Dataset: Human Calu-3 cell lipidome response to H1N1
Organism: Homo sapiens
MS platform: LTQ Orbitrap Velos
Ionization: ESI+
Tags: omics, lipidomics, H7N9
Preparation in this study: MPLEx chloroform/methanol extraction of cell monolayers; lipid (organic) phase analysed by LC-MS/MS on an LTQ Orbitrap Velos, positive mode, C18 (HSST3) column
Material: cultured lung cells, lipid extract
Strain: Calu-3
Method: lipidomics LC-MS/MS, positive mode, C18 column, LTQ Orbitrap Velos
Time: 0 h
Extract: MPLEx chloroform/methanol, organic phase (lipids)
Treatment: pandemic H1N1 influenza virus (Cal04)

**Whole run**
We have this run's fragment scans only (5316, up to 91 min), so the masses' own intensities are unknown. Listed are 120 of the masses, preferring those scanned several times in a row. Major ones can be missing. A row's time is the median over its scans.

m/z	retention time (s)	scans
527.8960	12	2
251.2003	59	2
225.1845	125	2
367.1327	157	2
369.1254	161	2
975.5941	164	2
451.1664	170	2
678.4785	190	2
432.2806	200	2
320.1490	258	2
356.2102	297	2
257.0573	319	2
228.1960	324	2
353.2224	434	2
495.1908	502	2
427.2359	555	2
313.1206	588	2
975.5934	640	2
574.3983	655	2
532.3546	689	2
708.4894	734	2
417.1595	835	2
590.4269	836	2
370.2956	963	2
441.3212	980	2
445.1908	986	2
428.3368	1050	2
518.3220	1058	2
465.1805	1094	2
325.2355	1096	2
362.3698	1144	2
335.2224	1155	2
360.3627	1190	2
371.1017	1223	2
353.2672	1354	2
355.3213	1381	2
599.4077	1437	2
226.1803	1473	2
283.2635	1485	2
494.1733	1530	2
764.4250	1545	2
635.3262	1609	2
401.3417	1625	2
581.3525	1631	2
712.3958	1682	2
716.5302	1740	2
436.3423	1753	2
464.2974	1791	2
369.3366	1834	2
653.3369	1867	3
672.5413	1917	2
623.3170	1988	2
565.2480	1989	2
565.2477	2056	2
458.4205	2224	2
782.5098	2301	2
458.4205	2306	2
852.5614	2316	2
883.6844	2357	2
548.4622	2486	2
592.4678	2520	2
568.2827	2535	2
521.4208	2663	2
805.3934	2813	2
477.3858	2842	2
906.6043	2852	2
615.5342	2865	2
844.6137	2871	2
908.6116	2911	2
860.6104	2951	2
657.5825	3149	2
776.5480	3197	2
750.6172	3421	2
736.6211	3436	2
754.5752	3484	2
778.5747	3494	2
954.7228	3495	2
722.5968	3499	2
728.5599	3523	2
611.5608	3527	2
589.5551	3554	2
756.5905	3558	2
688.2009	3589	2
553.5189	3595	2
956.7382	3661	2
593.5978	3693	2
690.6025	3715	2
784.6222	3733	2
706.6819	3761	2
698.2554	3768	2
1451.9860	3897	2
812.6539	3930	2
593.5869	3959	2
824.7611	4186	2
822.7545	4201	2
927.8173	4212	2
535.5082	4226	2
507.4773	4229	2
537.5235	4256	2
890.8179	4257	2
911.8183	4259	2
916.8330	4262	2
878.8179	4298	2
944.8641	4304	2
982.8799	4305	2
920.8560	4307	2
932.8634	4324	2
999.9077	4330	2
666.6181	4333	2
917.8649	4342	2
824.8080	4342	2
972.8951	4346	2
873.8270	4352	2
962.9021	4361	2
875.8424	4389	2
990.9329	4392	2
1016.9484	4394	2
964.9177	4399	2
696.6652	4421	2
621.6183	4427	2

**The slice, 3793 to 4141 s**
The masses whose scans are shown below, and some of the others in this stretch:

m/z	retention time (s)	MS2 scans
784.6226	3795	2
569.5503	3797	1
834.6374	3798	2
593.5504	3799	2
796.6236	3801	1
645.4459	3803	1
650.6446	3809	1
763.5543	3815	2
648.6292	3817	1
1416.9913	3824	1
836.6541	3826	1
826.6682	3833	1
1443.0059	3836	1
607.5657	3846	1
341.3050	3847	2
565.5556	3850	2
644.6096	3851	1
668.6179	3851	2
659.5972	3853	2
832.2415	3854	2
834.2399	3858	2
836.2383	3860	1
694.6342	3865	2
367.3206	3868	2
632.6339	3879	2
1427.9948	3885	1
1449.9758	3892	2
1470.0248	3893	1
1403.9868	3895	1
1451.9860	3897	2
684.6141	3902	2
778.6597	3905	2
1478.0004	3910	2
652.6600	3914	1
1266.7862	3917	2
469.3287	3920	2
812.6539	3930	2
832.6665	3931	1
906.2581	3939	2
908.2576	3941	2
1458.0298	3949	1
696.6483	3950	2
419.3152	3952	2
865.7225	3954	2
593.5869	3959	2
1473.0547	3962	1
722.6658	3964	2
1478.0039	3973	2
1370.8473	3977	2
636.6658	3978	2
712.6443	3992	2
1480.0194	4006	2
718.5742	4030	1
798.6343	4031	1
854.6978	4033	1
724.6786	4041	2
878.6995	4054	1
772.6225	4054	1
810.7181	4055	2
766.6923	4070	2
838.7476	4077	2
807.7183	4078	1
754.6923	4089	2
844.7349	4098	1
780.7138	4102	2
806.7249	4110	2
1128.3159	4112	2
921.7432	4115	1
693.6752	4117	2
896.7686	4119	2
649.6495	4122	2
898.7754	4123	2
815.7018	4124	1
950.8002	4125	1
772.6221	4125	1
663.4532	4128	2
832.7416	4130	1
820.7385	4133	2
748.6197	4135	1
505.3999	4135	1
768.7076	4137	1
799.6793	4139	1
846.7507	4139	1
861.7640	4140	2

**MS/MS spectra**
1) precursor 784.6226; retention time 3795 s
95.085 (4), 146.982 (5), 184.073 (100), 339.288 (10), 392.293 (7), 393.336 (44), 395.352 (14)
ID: Composition C45H87NO7P+; not identified further. (p = 0.97). Class: Glycerophospholipids.
Peaks: 95.085: C7H11+; 184.073: C5H15NO4P+; 339.288: C21H39O3+; 392.293: C20H43NO4P+; 393.336: C25H45O3+; 395.352: C25H47O3+

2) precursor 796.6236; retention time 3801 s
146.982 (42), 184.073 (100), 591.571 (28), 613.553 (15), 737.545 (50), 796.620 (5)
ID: Ion formula probably C44H88NNaO7P+. (p = 0.80). Class: Glycerophospholipids.
Peaks: 146.982: C2H5NaO4P+; 737.545: C41H79NaO7P+ (C3H9N lost); 796.620: C44H88NNaO7P+ (precursor)

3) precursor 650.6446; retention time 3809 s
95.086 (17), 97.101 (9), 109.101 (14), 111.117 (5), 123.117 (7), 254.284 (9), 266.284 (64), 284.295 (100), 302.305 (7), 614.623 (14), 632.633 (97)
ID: C42H84NO3+; most likely C42H83NO3 as [M+H]+. No structure assigned. (p = 0.98). Class: Sphingolipids.
Peaks: 95.086: C7H11+; 97.101: C7H13+; 109.101: C8H13+; 111.117: C8H15+; 123.117: C9H15+; 254.284: C17H36N+; 266.284: C18H36N+; 284.295: C18H38NO+; 302.305: C18H40NO2+; 614.623: C42H80NO+ (2 H2O lost); 632.633: C42H82NO2+ (H2O lost)

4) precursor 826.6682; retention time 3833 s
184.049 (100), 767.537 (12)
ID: Ion formula probably C48H93NO7P+. (p = 0.59)

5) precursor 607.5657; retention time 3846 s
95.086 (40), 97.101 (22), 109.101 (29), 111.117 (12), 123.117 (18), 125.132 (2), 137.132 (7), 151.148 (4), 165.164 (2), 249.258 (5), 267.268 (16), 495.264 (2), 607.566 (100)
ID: Composition C39H75O4+; not identified further. (p = 1.00). Class: Glycerolipids.
Peaks: 95.086: C7H11+; 97.101: C7H13+; 109.101: C8H13+; 111.117: C8H15+; 123.117: C9H15+; 125.132: C9H17+; 137.132: C10H17+; 151.148: C11H19+; 165.164: C12H21+; 249.258: C18H33+; 267.268: C18H35O+; 607.566: C39H75O4+ (precursor)

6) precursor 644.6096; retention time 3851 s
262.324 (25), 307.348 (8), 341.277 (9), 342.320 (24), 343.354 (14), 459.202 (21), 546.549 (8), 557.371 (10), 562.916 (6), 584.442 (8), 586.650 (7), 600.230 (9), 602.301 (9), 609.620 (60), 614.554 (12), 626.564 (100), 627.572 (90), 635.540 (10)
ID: Ion formula probably C39H80NO5+. What was isolated is the M+2 isotope of that ion.

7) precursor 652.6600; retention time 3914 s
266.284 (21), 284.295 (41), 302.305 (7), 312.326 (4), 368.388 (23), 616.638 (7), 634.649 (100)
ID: Lipid Cer 42:0;O2 (C42H85NO3, [M+H]+), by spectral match. Only the total of carbons and double bonds is known. Belongs to ceramide.
Peaks: 266.284: C18H36N+; 284.295: C18H38NO+; 302.305: C18H40NO2+; 312.326: C20H42NO+; 368.388: C24H50NO+; 616.638: C42H82NO+ (2 H2O lost); 634.649: C42H84NO2+ (H2O lost)

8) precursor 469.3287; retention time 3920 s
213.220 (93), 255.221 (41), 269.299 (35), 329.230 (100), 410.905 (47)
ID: Ion formula probably C28H46NaO4+. Another ion of the same compound would help confirm this.

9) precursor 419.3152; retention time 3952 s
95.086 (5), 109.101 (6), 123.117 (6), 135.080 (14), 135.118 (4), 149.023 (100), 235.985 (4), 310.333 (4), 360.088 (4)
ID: C26H43O4+; most likely C26H42O4 as [M+H]+. No structure assigned. (p = 0.81). Class: Benzene and substituted derivatives.
Peaks: 95.086: C7H11+; 109.101: C8H13+; 123.117: C9H15+; 135.080: C9H11O+; 149.023: C8H5O3+
Ranked candidates for C26H42O4 [M+H]+: Diisononyl phthalate, CC(C)CCCCCCOC(=O)c1ccccc1C(=O)OCCCCCCC(C)C (0.07); Octyl decyl phthalate, CCCCCCCCCCOC(=O)c1ccccc1C(=O)OCCCCCCCC (0.05); 1-O-dodecyl 2-O-(4-methylpentyl) benzene-1,2-dicarboxylate, CCCCCCCCCCCCOC(=O)c1ccccc1C(=O)OCCCC(C)C (0.03); Dinonyl phthalate, CCCCCCCCCOC(=O)c1ccccc1C(=O)OCCCCCCCCC (0.03); other (0.82)

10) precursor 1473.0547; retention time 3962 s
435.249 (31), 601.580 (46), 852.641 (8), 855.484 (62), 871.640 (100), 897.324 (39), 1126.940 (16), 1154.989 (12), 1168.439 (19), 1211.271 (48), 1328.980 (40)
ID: Ion formula probably C81H152NO17P2+. Much of the strong signal is not assigned to this ion.

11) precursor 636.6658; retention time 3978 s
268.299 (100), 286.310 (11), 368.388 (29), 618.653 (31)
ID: C42H86NO2+; most likely C42H85NO2 as [M+H]+. No structure assigned. (p = 0.99).
Peaks: 268.299: C18H38N+; 286.310: C18H40NO+; 368.388: C24H50NO+; 618.653: C42H84NO+ (H2O lost)
Ranked candidates for C42H85NO2 [M+H]+: N-[(2S,3R)-3-hydroxyoctadecan-2-yl]tetracosanamide, CCCCCCCCCCCCCCCCCCCCCCCC(=O)NC(C)C(O)CCCCCCCCCCCCCCC (0.52); N-(1-hydroxyoctadecan-2-yl)tetracosanamide, CCCCCCCCCCCCCCCCCCCCCCCC(=O)NC(CO)CCCCCCCCCCCCCCCC (0.05); other (0.43)

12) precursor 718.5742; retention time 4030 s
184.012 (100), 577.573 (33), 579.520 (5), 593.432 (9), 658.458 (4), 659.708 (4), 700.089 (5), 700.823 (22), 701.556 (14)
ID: Ion formula probably C40H81NO7P+. This scan alone may not settle the call.

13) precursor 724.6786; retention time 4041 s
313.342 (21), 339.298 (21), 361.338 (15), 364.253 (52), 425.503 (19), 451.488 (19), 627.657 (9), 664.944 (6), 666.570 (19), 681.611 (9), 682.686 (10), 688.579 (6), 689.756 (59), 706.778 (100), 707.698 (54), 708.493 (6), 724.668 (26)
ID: Ion formula probably C45H90NO5+. This scan alone may not settle the call. Much of the strong signal is not assigned to this ion.

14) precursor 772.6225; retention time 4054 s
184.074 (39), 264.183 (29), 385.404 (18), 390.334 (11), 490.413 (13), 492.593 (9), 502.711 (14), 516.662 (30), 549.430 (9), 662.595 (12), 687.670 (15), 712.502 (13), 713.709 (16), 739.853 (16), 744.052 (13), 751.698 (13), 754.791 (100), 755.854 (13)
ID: Ion formula probably C44H87NO7P+.

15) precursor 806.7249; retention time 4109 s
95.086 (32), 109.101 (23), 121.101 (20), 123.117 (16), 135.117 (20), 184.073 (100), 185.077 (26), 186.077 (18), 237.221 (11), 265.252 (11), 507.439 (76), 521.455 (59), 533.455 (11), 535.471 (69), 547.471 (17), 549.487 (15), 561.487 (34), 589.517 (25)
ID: Lipid: TG 47:2 (C50H92O6, [M+NH4]+).
Peaks: 95.086: C7H11+; 109.101: C8H13+; 121.101: C9H13+; 123.117: C9H15+; 135.117: C10H15+; 237.221: C16H29O+; 265.252: C18H33O+; 507.439: C32H59O4+; 521.455: C33H61O4+; 533.455: C34H61O4+; 535.471: C34H63O4+; 547.471: C35H63O4+; 549.487: C35H65O4+; 561.487: C36H65O4+; 589.517: C38H69O4+

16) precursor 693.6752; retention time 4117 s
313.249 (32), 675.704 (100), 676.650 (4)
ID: Ion formula probably C45H89O4+. This scan alone may not settle the call. Much of the strong signal is not assigned to this ion.

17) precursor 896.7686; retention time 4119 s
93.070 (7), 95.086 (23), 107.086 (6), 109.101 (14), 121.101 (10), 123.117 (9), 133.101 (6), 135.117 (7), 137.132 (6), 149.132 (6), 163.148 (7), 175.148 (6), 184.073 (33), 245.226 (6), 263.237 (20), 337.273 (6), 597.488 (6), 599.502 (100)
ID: [M+NH4]+ of TG 54:6, C57H98O6 (rule-based lipid annotation).
Peaks: 93.070: C7H9+; 95.086: C7H11+; 107.086: C8H11+; 109.101: C8H13+; 121.101: C9H13+; 123.117: C9H15+; 133.101: C10H13+; 135.117: C10H15+; 137.132: C10H17+; 149.132: C11H17+; 163.148: C12H19+; 175.148: C13H19+; 245.226: C18H29+; 263.237: C18H31O+; 337.273: C21H37O3+; 597.488: C39H65O4+; 599.502: C39H67O4+

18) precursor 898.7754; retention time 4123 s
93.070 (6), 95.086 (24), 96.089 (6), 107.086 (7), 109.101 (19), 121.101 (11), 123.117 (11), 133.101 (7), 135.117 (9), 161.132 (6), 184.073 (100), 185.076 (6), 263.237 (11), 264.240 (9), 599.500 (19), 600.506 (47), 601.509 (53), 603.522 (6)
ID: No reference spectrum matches. Formula: undetermined. By mass alone: 161.132 C12H17+, 135.117 C10H15+, 133.101 C10H13+, 123.117 C9H15+, 121.101 C9H13+, 109.101 C8H13+, 107.086 C8H11+, 95.086 C7H11+, 93.070 C7H9+.

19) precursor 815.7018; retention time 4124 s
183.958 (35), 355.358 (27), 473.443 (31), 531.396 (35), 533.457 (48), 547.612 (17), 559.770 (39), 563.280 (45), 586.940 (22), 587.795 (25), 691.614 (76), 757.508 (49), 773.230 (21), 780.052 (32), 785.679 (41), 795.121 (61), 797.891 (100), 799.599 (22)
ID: Ion formula probably C47H96N2O6P+. This scan alone may not settle the call.

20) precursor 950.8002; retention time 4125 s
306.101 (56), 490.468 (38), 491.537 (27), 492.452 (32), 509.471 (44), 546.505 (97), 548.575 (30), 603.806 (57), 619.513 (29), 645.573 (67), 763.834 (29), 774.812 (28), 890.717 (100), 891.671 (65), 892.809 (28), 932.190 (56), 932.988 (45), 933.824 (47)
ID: Ion formula probably C57H108NO9+. This scan alone may not settle the call.

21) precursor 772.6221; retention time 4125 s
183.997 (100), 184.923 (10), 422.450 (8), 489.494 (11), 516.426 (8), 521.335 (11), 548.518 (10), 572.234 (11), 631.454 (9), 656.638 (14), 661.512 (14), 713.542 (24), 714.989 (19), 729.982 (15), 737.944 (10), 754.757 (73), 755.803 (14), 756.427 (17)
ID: Ion formula probably C44H87NO7P+.

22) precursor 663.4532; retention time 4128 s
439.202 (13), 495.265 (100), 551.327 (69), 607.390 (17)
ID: [M+H]+ of C42H63O4P, probably Tris(2,4-di-tert-butylphenyl)phosphate, CC(C)(C)c1ccc(OP(=O)(Oc2ccc(C(C)(C)C)cc2C(C)(C)C)Oc2ccc(C(C)(C)C)cc2C(C)(C)C)c(C(C)(C)C)c1. (p = 0.80). Class: Organic phosphoric acids and derivatives.
Peaks: 439.202: C26H32O4P+; 495.265: C30H40O4P+; 551.327: C34H48O4P+; 607.390: C38H56O4P+ (C4H8 lost)
Ranked candidates for C42H63O4P [M+H]+: Tris(2,4-di-tert-butylphenyl)phosphate, CC(C)(C)c1ccc(OP(=O)(Oc2ccc(C(C)(C)C)cc2C(C)(C)C)Oc2ccc(C(C)(C)C)cc2C(C)(C)C)c(C(C)(C)C)c1 (0.80); tris(3,5-ditert-butylphenyl) phosphate, CC(C)(C)c1cc(OP(=O)(Oc2cc(C(C)(C)C)cc(C(C)(C)C)c2)Oc2cc(C(C)(C)C)cc(C(C)(C)C)c2)cc(C(C)(C)C)c1 (0.04); other (0.16)

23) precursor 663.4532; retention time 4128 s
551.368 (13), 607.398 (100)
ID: Composition C42H64O4P+; not identified further. This scan alone may not settle the call. Much of the strong signal is not assigned to this ion.

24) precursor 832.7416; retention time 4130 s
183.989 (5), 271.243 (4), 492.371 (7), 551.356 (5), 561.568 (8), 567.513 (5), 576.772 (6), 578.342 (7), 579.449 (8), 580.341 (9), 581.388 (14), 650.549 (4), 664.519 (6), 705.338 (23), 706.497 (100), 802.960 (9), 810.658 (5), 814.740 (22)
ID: Ion formula probably C52H98NO6+. This scan alone may not settle the call.

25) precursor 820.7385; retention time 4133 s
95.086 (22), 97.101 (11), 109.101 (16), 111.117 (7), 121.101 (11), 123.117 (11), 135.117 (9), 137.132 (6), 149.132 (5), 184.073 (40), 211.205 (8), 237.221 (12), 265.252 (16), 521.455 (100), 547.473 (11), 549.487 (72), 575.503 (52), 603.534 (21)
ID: [M+NH4]+ of TG 48:2, C51H94O6 (rule-based lipid annotation). Sum composition; the individual chains are not resolved.
Peaks: 95.086: C7H11+; 97.101: C7H13+; 109.101: C8H13+; 111.117: C8H15+; 121.101: C9H13+; 123.117: C9H15+; 135.117: C10H15+; 137.132: C10H17+; 149.132: C11H17+; 211.205: C14H27O+; 237.221: C16H29O+; 265.252: C18H33O+; 521.455: C33H61O4+; 547.473: C35H63O4+; 549.487: C35H65O4+; 575.503: C37H67O4+; 603.534: C39H71O4+

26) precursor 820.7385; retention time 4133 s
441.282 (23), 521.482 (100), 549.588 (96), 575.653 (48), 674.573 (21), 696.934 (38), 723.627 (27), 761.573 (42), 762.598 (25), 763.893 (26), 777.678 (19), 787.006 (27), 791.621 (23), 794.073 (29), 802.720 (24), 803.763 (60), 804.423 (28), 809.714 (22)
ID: Ion formula probably C51H98NO6+.

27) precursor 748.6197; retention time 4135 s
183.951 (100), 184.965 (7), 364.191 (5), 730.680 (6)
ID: Ion formula probably C42H87NO7P+. This scan alone may not settle the call. Much of the strong signal is not assigned to this ion.

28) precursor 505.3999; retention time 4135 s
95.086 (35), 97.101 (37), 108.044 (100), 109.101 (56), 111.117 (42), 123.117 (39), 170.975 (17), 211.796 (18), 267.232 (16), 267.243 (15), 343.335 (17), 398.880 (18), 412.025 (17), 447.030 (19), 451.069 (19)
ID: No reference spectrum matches. Candidate ion formulas, none certain: C30H53N2O4+ 0.68. Top candidate: [M+H]+ of C30H52N2O4. Assuming C30H53N2O4+: fragment formulas: 343.335 C25H43+, 267.243 C16H31N2O+, 267.232 C17H31O2+, 123.117 C9H15+, 111.117 C8H15+, 109.101 C8H13+, 108.044 C6H6NO+, 97.101 C7H13+, 95.086 C7H11+.

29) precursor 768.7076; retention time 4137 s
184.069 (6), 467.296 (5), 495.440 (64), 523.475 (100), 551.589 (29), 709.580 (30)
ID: triacylglycerol; TG 44:0; C47H90O6; [M+NH4]+.
Peaks: 495.440: C31H59O4+

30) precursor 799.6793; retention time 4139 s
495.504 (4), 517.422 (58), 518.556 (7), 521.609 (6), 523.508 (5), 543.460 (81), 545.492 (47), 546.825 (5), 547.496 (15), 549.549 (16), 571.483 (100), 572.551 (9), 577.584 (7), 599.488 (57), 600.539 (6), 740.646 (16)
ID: Ion formula probably C49H92NaO6+. This scan alone may not settle the call.

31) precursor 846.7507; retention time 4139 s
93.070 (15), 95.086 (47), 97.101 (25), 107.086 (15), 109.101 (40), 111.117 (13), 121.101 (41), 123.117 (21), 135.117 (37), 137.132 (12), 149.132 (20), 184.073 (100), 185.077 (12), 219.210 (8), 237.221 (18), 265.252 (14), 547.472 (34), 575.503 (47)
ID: triacylglycerol; TG 50:3; C53H96O6; [M+NH4]+.
Peaks: 93.070: C7H9+; 95.086: C7H11+; 97.101: C7H13+; 107.086: C8H11+; 109.101: C8H13+; 111.117: C8H15+; 121.101: C9H13+; 123.117: C9H15+; 135.117: C10H15+; 137.132: C10H17+; 149.132: C11H17+; 219.210: C16H27+; 237.221: C16H29O+; 265.252: C18H33O+; 547.472: C35H63O4+; 575.503: C37H67O4+

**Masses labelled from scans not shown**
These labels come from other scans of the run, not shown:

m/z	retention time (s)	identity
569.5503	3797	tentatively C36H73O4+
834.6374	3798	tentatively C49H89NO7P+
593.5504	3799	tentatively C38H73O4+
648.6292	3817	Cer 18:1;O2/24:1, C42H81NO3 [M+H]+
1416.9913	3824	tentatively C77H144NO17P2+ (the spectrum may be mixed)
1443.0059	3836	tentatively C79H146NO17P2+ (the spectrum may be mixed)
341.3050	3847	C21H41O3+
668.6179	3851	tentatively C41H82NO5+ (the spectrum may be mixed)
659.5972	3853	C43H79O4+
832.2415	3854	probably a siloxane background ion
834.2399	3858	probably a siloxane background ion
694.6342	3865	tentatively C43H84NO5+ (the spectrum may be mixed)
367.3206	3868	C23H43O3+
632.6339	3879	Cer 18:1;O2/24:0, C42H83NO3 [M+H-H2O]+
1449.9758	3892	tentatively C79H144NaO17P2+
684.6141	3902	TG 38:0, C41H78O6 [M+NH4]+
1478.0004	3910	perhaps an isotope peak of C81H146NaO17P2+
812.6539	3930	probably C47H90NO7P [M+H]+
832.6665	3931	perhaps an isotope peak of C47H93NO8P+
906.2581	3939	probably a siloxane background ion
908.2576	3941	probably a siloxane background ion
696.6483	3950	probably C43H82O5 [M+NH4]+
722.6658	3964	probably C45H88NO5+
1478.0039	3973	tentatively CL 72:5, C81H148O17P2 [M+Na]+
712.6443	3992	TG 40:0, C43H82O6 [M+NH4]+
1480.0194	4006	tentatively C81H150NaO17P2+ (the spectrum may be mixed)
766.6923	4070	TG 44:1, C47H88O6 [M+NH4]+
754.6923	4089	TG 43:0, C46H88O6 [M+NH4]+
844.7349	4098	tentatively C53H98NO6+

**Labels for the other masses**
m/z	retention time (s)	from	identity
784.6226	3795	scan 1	C45H87NO7P+
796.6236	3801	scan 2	tentatively C44H88NNaO7P+
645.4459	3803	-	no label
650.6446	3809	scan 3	probably C42H83NO3 [M+H]+
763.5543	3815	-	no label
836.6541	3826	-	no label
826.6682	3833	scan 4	tentatively C48H93NO7P+
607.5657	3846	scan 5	C39H75O4+
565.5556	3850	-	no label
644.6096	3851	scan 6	perhaps an isotope peak of C39H80NO5+
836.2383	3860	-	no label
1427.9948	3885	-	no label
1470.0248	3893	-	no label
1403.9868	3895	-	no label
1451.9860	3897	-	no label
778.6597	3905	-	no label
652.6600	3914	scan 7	putatively Cer 42:0;O2, C42H85NO3 [M+H]+
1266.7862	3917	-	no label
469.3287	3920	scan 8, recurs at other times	tentatively C28H46NaO4+ (perhaps background, or a peak's tail)
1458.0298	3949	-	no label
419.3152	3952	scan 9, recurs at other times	probably C26H42O4 [M+H]+ (perhaps background, or a peak's tail)
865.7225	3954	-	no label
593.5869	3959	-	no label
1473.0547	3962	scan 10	tentatively C81H152NO17P2+ (the spectrum may be mixed)
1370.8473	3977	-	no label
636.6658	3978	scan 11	probably C42H85NO2 [M+H]+
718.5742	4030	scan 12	tentatively C40H81NO7P+
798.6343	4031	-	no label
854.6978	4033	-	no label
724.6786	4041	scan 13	tentatively C45H90NO5+ (the spectrum may be mixed)
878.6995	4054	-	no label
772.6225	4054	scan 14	tentatively C44H87NO7P+
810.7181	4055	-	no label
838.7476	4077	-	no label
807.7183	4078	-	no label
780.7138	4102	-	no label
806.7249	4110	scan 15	TG 47:2, C50H92O6 [M+NH4]+
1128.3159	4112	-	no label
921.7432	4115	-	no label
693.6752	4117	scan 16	tentatively C45H89O4+ (the spectrum may be mixed)
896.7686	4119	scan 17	TG 54:6, C57H98O6 [M+NH4]+
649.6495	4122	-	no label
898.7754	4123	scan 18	no label
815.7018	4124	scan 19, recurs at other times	tentatively C47H96N2O6P+ (perhaps background, or a peak's tail)
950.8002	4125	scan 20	tentatively C57H108NO9+
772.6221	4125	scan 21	tentatively C44H87NO7P+
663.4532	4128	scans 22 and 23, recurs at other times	likely Tris(2,4-di-tert-butylphenyl)phosphate, C42H63O4P [M+H]+, usually a lab contaminant (perhaps background, or a peak's tail)
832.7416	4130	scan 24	tentatively C52H98NO6+
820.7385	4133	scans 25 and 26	TG 48:2, C51H94O6 [M+NH4]+
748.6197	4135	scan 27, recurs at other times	tentatively C42H87NO7P+ (the spectrum may be mixed) (perhaps background, or a peak's tail)
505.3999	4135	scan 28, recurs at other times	no label (perhaps background, or a peak's tail)
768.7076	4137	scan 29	TG 44:0, C47H90O6 [M+NH4]+
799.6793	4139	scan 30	tentatively C49H92NaO6+
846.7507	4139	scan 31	TG 50:3, C53H96O6 [M+NH4]+
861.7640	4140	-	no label